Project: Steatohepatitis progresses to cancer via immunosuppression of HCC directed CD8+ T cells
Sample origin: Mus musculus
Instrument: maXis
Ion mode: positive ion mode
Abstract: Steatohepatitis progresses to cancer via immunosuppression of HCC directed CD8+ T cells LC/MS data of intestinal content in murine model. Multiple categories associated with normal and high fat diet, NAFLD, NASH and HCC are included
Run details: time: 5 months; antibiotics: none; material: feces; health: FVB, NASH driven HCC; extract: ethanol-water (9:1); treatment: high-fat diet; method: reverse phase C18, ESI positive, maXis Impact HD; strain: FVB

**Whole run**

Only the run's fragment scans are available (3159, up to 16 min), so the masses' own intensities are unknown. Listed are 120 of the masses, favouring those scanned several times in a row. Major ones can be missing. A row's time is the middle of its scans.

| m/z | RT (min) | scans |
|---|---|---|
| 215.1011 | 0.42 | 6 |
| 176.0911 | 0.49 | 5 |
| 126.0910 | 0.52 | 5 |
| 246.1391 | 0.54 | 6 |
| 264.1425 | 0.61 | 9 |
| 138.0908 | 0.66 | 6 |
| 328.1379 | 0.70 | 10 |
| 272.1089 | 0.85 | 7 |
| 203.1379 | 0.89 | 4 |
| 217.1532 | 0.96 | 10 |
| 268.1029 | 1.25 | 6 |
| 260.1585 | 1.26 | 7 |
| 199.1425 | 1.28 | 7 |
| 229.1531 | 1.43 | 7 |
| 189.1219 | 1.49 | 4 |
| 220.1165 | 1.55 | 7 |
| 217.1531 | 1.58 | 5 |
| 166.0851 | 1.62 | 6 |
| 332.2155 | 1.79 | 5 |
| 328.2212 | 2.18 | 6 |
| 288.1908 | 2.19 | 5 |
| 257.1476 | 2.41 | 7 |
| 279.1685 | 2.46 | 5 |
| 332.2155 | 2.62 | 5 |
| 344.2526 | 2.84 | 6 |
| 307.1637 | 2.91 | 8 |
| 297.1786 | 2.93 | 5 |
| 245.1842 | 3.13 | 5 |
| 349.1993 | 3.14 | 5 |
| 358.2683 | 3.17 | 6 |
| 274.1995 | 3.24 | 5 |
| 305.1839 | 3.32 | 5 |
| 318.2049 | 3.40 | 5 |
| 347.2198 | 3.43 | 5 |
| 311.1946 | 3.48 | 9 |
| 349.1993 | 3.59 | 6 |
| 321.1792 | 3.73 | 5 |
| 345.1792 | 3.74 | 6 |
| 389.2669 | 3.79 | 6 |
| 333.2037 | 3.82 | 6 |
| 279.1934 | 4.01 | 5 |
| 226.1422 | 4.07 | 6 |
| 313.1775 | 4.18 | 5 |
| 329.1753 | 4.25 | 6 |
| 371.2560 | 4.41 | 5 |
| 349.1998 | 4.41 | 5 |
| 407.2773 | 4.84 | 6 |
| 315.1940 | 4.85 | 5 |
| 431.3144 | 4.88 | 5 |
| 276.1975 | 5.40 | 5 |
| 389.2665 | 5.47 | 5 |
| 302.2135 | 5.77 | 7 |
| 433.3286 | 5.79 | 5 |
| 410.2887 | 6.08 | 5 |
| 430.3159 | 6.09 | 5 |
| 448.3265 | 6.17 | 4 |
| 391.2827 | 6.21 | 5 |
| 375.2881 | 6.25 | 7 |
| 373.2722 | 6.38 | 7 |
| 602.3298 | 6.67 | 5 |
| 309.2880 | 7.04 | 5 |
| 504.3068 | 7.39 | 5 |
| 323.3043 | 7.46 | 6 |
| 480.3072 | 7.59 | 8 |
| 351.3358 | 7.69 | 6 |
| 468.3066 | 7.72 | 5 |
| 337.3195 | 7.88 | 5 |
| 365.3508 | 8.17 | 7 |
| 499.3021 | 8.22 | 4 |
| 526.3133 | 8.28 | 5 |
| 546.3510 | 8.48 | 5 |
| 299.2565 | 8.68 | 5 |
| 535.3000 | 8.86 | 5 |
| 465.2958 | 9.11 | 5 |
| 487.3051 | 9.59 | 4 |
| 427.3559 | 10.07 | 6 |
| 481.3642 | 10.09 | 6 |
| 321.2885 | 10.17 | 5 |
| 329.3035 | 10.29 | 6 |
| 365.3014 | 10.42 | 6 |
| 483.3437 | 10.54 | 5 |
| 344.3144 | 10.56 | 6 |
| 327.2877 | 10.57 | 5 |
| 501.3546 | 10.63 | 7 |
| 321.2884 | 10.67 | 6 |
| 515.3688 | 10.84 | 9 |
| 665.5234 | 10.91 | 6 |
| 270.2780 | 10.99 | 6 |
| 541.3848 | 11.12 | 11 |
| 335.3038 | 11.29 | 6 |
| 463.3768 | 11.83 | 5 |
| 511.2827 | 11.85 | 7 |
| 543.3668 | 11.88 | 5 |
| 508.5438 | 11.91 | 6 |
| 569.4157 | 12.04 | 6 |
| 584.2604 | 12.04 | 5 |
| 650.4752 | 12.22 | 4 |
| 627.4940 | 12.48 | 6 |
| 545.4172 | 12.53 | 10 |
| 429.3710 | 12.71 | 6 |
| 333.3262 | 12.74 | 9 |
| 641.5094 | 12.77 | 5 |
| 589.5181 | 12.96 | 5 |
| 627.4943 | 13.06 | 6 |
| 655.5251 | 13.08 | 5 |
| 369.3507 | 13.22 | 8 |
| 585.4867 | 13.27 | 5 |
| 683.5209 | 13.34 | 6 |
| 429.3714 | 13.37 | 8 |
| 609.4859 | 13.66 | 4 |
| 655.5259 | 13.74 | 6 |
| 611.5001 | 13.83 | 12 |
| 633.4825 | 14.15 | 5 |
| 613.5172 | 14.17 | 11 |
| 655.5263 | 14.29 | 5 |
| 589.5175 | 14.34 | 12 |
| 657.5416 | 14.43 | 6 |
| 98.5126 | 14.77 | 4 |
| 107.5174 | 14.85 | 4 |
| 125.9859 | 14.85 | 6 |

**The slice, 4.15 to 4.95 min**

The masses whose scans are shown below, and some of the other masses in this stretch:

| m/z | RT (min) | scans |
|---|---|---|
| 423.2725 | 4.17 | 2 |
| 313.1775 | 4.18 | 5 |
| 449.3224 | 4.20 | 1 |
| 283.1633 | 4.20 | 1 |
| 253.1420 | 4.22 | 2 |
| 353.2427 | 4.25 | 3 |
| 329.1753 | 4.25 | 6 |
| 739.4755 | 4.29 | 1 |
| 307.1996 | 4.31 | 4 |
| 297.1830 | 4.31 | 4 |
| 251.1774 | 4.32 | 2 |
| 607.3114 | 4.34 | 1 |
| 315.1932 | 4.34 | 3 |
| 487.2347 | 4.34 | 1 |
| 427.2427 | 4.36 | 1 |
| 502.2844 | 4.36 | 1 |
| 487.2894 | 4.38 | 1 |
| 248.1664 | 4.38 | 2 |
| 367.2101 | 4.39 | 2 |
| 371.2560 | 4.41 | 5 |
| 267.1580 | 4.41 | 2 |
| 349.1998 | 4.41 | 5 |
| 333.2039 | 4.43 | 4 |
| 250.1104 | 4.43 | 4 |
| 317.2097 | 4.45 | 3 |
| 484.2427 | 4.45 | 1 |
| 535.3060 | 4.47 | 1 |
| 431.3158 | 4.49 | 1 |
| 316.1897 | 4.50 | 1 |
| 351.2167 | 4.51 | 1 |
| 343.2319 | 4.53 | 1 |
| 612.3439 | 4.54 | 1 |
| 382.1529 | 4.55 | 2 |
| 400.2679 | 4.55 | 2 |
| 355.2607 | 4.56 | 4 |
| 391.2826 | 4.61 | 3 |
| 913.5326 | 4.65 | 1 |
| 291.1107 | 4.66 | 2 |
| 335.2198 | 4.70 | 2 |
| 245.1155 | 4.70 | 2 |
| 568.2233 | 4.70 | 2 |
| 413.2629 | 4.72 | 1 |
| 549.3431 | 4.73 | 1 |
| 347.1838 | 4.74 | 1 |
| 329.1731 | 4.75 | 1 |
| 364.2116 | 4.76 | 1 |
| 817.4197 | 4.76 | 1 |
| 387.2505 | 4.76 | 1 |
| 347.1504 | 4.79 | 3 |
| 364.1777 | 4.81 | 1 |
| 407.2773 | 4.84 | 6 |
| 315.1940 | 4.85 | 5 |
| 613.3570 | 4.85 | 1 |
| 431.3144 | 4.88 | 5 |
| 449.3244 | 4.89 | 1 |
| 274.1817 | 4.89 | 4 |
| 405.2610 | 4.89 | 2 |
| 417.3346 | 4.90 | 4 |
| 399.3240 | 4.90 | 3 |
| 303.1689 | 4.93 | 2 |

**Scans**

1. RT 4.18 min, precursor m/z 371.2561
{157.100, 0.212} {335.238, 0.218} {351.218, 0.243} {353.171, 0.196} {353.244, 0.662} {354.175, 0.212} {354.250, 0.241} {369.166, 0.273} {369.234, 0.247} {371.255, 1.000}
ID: The ion is C24H35O3+. Possibly formed in the source.

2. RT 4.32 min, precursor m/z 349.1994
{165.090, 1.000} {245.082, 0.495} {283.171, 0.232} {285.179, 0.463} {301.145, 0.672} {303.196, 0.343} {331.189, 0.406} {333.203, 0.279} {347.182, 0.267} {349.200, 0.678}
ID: Ion C20H29O5+, likely [M+H]+ of C20H28O5; structure open.

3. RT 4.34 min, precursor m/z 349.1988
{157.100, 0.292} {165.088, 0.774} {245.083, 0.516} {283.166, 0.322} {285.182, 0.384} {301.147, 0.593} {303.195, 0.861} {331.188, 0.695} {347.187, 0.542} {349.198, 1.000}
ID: Mass differences fit H2O to 331.188, CH2O2 to 303.195, CH2O2 + H2O to 285.182. No formula scored well. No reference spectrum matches.

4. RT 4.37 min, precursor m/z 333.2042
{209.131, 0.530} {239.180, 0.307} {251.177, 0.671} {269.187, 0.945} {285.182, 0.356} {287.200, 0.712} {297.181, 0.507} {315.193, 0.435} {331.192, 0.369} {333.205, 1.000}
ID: The ion is C20H29O4+.
Peaks:
- 239.180 = C18H23+ (loss of C2H6O4)
- 251.177 = C19H23+
- 269.187 = C19H25O+ (loss of CH2O2 + H2O)
- 285.182 = C19H25O2+ (loss of CH4O2)
- 287.200 = C19H27O2+ (loss of CH2O2)
- 315.193 = C20H27O3+ (loss of H2O)
- 333.205 = C20H29O4+ (precursor)

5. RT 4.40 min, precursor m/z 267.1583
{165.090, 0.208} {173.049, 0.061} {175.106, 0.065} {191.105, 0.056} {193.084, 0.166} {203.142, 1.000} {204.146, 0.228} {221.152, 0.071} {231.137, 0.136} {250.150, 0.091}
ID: Ion C15H23O4+, likely [M+H]+ of C15H22O4; structure open.
Peaks:
- 165.090 = C10H13O2+
- 191.105 = C12H15O2+ (loss of C3H8O2)
- 193.084 = C11H13O3+ (loss of C4H10O)
- 203.142 = C14H19O+ (loss of CH2O2 + H2O)
- 221.152 = C14H21O2+ (loss of CH2O2)
- 231.137 = C15H19O2+ (loss of 2 H2O)

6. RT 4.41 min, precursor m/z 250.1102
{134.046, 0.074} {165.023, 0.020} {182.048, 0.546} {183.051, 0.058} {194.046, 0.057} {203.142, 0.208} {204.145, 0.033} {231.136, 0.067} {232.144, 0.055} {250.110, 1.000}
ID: Tentatively N-(3-methylbut-2-enyl)-2-methylsulfanyl-7H-purin-6-amine, CSc1nc(NCC=C(C)C)c2[nH]cnc2n1 (C11H15N5S, [M+H]+).
Peaks:
- 134.046 = C5H4N5+
- 182.048 = C6H8N5S+ (loss of C5H8)
- 250.110 = C11H16N5S+ (precursor)
Ranked candidates for C11H15N5S [M+H]+:
- N-(3-methylbut-2-enyl)-2-methylsulfanyl-7H-purin-6-amine, CSc1nc(NCC=C(C)C)c2[nH]cnc2n1, p=0.58
- something else, p=0.42

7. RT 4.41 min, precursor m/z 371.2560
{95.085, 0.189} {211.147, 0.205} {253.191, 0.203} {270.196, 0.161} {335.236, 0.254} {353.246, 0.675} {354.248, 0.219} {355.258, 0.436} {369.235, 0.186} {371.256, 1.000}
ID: The ion is C24H35O3+.
Peaks:
- 95.085 = C7H11+
- 211.147 = C16H19+
- 335.236 = C24H31O+ (loss of 2 H2O)
- 353.246 = C24H33O2+ (loss of H2O)
- 371.256 = C24H35O3+ (precursor)

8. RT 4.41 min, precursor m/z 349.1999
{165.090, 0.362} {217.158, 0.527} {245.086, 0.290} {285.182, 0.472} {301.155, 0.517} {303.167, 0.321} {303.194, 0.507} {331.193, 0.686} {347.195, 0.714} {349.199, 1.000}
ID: Ion C20H29O5+, likely [M+H]+ of C20H28O5; structure open.

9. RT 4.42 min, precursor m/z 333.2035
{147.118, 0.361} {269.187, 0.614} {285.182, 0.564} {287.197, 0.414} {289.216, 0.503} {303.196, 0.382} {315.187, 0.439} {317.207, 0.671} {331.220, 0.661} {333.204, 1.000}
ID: Ion C20H29O4+, likely [M+H]+ of C20H28O4; structure open.

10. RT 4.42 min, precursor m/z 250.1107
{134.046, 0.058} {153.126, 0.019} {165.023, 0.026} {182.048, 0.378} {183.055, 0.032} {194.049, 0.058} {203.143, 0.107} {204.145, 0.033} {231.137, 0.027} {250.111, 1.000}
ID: Tentatively N-(3-methylbut-2-enyl)-2-methylsulfanyl-7H-purin-6-amine, CSc1nc(NCC=C(C)C)c2[nH]cnc2n1 (C11H15N5S, [M+H]+). A better scan would help confirm this.
Peaks:
- 134.046 = C5H4N5+
- 165.023 = C6H5N4S+ (loss of C5H11N)
- 182.048 = C6H8N5S+ (loss of C5H8)
- 194.049 = C7H8N5S+ (loss of C4H8)
- 250.111 = C11H16N5S+ (precursor)
Ranked candidates for C11H15N5S [M+H]+:
- N-(3-methylbut-2-enyl)-2-methylsulfanyl-7H-purin-6-amine, CSc1nc(NCC=C(C)C)c2[nH]cnc2n1, p=0.54
- something else, p=0.46

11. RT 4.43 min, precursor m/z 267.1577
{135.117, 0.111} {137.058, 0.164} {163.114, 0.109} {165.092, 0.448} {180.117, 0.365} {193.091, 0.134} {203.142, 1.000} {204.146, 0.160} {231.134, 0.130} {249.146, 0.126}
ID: The ion is C15H23O4+. A better scan would help confirm this.

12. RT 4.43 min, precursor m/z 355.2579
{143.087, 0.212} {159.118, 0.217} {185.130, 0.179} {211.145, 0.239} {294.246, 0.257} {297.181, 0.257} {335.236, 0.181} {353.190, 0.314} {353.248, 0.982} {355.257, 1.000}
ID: No formula scored well. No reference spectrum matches.

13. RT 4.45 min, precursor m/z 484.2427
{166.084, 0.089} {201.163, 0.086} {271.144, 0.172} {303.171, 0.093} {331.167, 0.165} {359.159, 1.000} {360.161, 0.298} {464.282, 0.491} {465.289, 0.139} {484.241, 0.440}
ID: Ion C26H34N3O6+, likely [M+H]+ of C26H33N3O6; structure open. A better scan would help confirm this.
Peaks:
- 201.163 = C15H21+
- 271.144 = C16H19N2O2+
- 331.167 = C23H23O2+
- 359.159 = C19H23N2O5+
- 484.241 = C26H34N3O6+ (precursor)

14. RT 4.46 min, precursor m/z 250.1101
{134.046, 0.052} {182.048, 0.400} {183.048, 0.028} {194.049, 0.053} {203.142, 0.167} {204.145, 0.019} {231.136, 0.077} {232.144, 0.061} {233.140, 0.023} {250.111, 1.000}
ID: Tentatively N-(3-methylbut-2-enyl)-2-methylsulfanyl-7H-purin-6-amine, CSc1nc(NCC=C(C)C)c2[nH]cnc2n1 (C11H15N5S, [M+H]+).
Peaks:
- 134.046 = C5H4N5+
- 182.048 = C6H8N5S+ (loss of C5H8)
- 194.049 = C7H8N5S+ (loss of C4H8)
- 250.111 = C11H16N5S+ (precursor)
Ranked candidates for C11H15N5S [M+H]+:
- N-(3-methylbut-2-enyl)-2-methylsulfanyl-7H-purin-6-amine, CSc1nc(NCC=C(C)C)c2[nH]cnc2n1, p=0.57
- something else, p=0.43

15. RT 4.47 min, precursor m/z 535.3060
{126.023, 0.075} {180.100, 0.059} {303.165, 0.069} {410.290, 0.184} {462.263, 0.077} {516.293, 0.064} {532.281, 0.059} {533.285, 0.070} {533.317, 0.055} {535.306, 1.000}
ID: Tentative composition C25H47N2O8S+. A better scan would help confirm this.
Peaks:
- 180.100 = C10H14NO2+
- 535.306 = C25H47N2O8S+ (precursor)
Ranked candidates for C25H46N2O8S [M+H]+:
- C[N+](C)(C)CC(CC(=O)[O-])OC(=O)CCCCCCCC=CCCCCCC(=O)NCCS(=O)(=O)O (in silico), p=0.11
- something else, p=0.89

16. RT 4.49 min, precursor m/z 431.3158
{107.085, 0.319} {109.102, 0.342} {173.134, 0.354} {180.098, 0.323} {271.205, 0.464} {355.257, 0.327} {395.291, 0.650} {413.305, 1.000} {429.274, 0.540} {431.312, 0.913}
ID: Tentative composition C27H43O4+.

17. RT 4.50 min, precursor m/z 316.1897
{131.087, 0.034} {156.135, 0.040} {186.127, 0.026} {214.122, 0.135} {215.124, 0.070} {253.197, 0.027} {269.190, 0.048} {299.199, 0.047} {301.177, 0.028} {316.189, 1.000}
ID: Tentative composition C19H26NO3+. A better scan would help confirm this.

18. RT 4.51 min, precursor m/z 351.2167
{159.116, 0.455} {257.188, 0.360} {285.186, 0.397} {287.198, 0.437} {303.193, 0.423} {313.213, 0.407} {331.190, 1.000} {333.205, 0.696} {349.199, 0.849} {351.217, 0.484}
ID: Tentative composition C20H31O5+.

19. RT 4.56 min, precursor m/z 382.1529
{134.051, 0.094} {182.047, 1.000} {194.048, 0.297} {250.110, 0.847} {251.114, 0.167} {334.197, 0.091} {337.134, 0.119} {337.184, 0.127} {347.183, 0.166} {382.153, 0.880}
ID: Ion C16H24N5O4S+, likely [M+H]+ of C16H23N5O4S; structure open.
Peaks:
- 337.134 = C15H21N4O3S+ (loss of CH3NO)
- 382.153 = C16H24N5O4S+ (precursor)
Ranked candidates for C16H23N5O4S [M+H]+:
- CSc1nc(NCC=C(C)C)c2ncn(C3OC(CO)C(O)C3O)c2n1, p=0.48
- C=C(C)CCNc1nc(SC)nc2c1ncn2C1OC(CO)C(O)C1O, p=0.04
- something else, p=0.48

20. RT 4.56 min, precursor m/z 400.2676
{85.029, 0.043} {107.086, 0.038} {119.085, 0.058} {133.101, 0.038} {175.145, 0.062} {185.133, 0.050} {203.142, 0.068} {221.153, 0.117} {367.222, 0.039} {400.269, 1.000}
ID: Tentative composition C21H38NO6+.

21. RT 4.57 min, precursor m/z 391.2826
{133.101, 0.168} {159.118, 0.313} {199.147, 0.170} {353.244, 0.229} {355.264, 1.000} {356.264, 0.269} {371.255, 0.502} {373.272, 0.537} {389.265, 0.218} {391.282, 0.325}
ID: The ion is C24H39O4+.
Peaks:
- 133.101 = C10H13+
- 199.147 = C15H19+
- 355.264 = C24H35O2+ (loss of 2 H2O)
- 373.272 = C24H37O3+ (loss of H2O)
- 391.282 = C24H39O4+ (precursor)

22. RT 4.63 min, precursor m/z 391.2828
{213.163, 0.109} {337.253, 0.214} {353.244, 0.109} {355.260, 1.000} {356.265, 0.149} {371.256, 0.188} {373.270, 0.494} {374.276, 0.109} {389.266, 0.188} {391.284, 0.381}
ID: The ion is C24H39O4+.
Peaks:
- 213.163 = C16H21+
- 337.253 = C24H33O+ (loss of 3 H2O)
- 355.260 = C24H35O2+ (loss of 2 H2O)
- 373.270 = C24H37O3+ (loss of H2O)
- 391.284 = C24H39O4+ (precursor)

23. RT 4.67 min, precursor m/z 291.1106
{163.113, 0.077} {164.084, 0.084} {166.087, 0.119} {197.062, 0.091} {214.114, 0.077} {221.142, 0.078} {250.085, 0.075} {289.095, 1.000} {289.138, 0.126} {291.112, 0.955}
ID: Tentative composition C18H15N2O2+. A better scan would help confirm this.

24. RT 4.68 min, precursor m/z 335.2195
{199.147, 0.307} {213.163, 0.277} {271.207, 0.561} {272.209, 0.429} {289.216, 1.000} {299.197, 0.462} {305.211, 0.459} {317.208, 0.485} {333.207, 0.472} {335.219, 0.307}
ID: Ion C20H31O4+, likely [M+H]+ of C20H30O4; structure open.

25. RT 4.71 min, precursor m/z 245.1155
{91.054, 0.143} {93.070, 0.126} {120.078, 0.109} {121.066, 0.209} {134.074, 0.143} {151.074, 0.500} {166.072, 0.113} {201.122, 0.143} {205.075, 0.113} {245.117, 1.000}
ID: Ion C15H17O3+, likely [M+H]+ of C15H16O3; structure open.

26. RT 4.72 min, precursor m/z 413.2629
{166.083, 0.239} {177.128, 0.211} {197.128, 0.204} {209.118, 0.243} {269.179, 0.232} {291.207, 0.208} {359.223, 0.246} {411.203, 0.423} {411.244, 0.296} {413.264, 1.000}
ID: Tentative composition C24H38NaO4+. A better scan would help confirm this. Much of the strong signal is not assigned to this ion.

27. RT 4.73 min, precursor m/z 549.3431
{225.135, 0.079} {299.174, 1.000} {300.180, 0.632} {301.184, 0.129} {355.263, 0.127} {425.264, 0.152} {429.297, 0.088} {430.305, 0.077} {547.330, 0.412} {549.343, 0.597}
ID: Tentative formulas, best first: C29H49N4O4S+ 0.08. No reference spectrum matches.

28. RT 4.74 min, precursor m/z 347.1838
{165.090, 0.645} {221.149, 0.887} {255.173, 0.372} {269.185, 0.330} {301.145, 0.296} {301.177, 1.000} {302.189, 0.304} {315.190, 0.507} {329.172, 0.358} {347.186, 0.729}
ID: Mass differences fit H2O to 329.172, C2H6O to 301.145. No formula scored well. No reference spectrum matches.

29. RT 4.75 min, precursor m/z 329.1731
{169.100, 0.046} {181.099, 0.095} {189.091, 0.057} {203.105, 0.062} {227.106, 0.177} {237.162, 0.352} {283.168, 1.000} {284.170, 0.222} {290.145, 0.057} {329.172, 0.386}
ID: The ion is C20H25O4+.
Peaks:
- 169.100 = C13H13+
- 181.099 = C14H13+
- 189.091 = C12H13O2+
- 203.105 = C13H15O2+
- 227.106 = C15H15O2+
- 237.162 = C18H21+ (loss of C2H4O4)
- 283.168 = C19H23O2+ (loss of CH2O2)
- 329.172 = C20H25O4+ (precursor)

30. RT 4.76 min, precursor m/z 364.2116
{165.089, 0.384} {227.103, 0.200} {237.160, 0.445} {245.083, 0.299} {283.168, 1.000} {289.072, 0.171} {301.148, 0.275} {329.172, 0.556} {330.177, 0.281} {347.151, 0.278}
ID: Tentative composition C20H30NO5+. Much of the strong signal is not assigned to this ion.

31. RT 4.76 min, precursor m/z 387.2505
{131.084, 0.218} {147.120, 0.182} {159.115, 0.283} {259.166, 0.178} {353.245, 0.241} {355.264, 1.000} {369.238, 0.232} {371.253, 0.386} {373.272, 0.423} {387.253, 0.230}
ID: The ion is C24H35O4+. A better scan would help confirm this.

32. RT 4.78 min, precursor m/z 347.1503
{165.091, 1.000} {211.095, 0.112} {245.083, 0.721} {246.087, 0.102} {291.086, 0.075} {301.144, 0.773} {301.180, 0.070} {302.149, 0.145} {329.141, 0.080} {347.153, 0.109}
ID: Ion C16H27O6S+, likely [M+H]+ of C16H26O6S; structure open.
Peaks:
- 165.091 = C10H13O2+
- 211.095 = C11H15O4+
- 245.083 = C11H17O4S+
- 301.144 = C15H25O4S+ (loss of CH2O2)
- 329.141 = C16H25O5S+ (loss of H2O)
- 347.153 = C16H27O6S+ (precursor)

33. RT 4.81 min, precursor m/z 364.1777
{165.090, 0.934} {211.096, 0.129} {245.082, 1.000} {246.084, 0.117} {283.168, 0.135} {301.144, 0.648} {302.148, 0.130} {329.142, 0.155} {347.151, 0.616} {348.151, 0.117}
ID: Elutes with scan 32, and the two masses fit one molecule, C16H26O6S, as [M+H]+ there and [M+NH4]+ here. That would make the ion C16H30NO6S+.
Peaks:
- 165.090 = C10H13O2+
- 211.096 = C11H15O4+
- 245.082 = C11H17O4S+
- 301.144 = C15H25O4S+ (loss of CH5NO2)
- 329.142 = C16H25O5S+ (loss of H2O + NH3)
- 347.151 = C16H27O6S+ (loss of NH3)

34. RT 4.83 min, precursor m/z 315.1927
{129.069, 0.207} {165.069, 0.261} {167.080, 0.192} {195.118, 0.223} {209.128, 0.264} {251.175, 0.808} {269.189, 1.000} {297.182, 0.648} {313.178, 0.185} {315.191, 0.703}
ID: Mass differences fit H2O to 297.182, CH2O2 to 269.189. No formula scored well. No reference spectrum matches.

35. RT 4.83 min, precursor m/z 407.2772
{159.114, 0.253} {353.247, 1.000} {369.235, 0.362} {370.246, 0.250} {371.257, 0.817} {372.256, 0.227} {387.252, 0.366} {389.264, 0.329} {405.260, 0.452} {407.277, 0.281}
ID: The ion is C24H39O5+. Likely class: Steroids and steroid derivatives.
Peaks:
- 353.247 = C24H33O2+ (loss of 3 H2O)
- 371.257 = C24H35O3+ (loss of 2 H2O)
- 389.264 = C24H37O4+ (loss of H2O)
- 407.277 = C24H39O5+ (precursor)

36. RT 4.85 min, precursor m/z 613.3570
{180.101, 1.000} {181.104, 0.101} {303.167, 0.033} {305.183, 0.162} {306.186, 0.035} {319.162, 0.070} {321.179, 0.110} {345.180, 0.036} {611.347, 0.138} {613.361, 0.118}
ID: Tentative composition C33H49N4O7+.
Peaks:
- 180.101 = C10H14NO2+
- 321.179 = C17H25N2O4+
- 613.361 = C33H49N4O7+ (precursor)

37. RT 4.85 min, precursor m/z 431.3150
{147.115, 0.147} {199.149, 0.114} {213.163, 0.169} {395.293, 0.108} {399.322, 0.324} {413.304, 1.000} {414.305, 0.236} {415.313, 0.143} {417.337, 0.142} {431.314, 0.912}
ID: The ion is C27H43O4+.
Peaks:
- 199.149 = C15H19+
- 213.163 = C16H21+
- 395.293 = C27H39O2+ (loss of 2 H2O)
- 413.304 = C27H41O3+ (loss of H2O)
- 431.314 = C27H43O4+ (precursor)

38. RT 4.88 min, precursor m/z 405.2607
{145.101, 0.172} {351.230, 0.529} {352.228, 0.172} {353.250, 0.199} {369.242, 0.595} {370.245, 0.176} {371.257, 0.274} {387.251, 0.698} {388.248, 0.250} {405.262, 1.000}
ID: Ion C24H37O5+, likely [M+H]+ of C24H36O5; structure open.
Peaks:
- 145.101 = C11H13+
- 351.230 = C24H31O2+ (loss of 3 H2O)
- 369.242 = C24H33O3+ (loss of 2 H2O)
- 387.251 = C24H35O4+ (loss of H2O)
- 405.262 = C24H37O5+ (precursor)
Ranked candidates for C24H36O5 [M+H]+:
- 3alpha-Hydroxy-1,7-dioxo-5beta-cholan-24-oic Acid, CC(CCC(=O)O)C1CCC2C3C(=O)CC4CC(O)CC(=O)C4(C)C3CCC12C, p=0.05
- CC(CCC(=O)O)C1CCC2C3C(=O)C(O)C4CC(=O)CCC4(C)C3CCC12C, p=0.05
- something else, p=0.90

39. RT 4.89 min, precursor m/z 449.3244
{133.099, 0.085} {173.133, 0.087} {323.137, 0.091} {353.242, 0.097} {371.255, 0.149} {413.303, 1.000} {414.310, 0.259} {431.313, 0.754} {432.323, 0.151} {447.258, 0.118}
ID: The ion is C27H45O5+.
Peaks:
- 173.133 = C13H17+
- 371.255 = C24H35O3+
- 413.303 = C27H41O3+ (loss of 2 H2O)
- 431.313 = C27H43O4+ (loss of H2O)

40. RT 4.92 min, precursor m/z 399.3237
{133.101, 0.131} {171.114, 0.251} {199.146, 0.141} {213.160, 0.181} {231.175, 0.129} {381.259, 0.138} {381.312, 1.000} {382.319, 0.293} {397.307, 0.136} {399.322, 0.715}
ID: The ion is C27H43O2+. Likely class: Steroids and steroid derivatives.
Peaks:
- 133.101 = C10H13+
- 199.146 = C15H19+
- 231.175 = C16H23O+
- 381.312 = C27H41O+ (loss of H2O)
- 399.322 = C27H43O2+ (precursor)

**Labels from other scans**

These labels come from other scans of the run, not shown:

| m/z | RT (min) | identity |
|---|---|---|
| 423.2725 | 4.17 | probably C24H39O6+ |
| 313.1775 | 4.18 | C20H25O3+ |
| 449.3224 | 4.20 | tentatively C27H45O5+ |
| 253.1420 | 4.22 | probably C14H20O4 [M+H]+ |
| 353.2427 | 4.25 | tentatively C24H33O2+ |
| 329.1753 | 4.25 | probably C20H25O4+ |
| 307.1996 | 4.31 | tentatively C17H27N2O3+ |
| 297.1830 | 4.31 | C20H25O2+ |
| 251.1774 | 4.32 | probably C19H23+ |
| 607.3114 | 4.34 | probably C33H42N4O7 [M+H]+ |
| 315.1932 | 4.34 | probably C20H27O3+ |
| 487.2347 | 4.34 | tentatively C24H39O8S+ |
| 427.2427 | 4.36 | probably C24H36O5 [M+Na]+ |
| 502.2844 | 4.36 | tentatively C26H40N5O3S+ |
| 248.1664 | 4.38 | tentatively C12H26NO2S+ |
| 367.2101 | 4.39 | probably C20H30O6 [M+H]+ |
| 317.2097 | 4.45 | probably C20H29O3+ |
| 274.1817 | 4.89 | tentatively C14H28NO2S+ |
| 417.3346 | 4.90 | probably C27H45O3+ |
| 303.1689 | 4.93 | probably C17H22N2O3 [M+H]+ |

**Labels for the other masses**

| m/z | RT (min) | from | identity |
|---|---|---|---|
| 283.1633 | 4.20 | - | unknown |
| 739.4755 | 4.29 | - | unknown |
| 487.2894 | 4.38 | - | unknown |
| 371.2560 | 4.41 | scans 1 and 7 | probably C24H35O3+ |
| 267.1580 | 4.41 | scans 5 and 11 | probably C15H22O4 [M+H]+ |
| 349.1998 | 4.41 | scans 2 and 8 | probably C20H28O5 [M+H]+ |
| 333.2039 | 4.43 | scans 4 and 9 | probably C20H28O4 [M+H]+ |
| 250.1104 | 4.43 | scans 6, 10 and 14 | tentatively N-(3-methylbut-2-enyl)-2-methylsulfanyl-7H-purin-6-amine, C11H15N5S [M+H]+ |
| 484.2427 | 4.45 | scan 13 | probably C26H33N3O6 [M+H]+ |
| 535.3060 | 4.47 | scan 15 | tentatively C25H47N2O8S+ |
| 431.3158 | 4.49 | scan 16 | tentatively C27H43O4+ |
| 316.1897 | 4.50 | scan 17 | tentatively C19H26NO3+ |
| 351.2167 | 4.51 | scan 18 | tentatively C20H31O5+ |
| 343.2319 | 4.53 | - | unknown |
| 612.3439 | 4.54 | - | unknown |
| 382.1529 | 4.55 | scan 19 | probably C16H23N5O4S [M+H]+ |
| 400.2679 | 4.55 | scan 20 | tentatively C21H38NO6+ |
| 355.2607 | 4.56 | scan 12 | unknown |
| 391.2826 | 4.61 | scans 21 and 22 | C24H39O4+ |
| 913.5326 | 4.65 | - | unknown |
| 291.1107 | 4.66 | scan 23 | tentatively C18H15N2O2+ |
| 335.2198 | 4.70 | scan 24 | probably C20H30O4 [M+H]+ |
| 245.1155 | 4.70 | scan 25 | probably C15H16O3 [M+H]+ |
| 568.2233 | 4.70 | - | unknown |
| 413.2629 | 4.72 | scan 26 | tentatively C24H38NaO4+ (the spectrum may be mixed) |
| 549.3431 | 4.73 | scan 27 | unknown |
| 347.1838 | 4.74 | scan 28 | unknown |
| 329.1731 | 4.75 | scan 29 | C20H25O4+ |
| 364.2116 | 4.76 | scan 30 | tentatively C20H30NO5+ (the spectrum may be mixed) |
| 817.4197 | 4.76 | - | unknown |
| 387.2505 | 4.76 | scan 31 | probably C24H35O4+ |
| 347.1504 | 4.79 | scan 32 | probably C16H26O6S [M+H]+ |
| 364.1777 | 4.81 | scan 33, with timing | probably [M+NH4]+ of the molecule that gives 347.1504 (C16H26O6S) |
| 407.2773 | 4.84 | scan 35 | C24H39O5+ |
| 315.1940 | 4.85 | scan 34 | unknown |
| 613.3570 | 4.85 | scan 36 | tentatively C33H49N4O7+ |
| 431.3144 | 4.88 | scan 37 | C27H43O4+ |
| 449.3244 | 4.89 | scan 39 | C27H45O5+ |
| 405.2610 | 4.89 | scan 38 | probably C24H36O5 [M+H]+ |
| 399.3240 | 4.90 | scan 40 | C27H43O2+ |

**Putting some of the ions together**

- At 4.79 min, 2 masses probably come from one molecule, C16H26O6S: 347.1504 [M+H]+ and 364.1777 [M+NH4]+.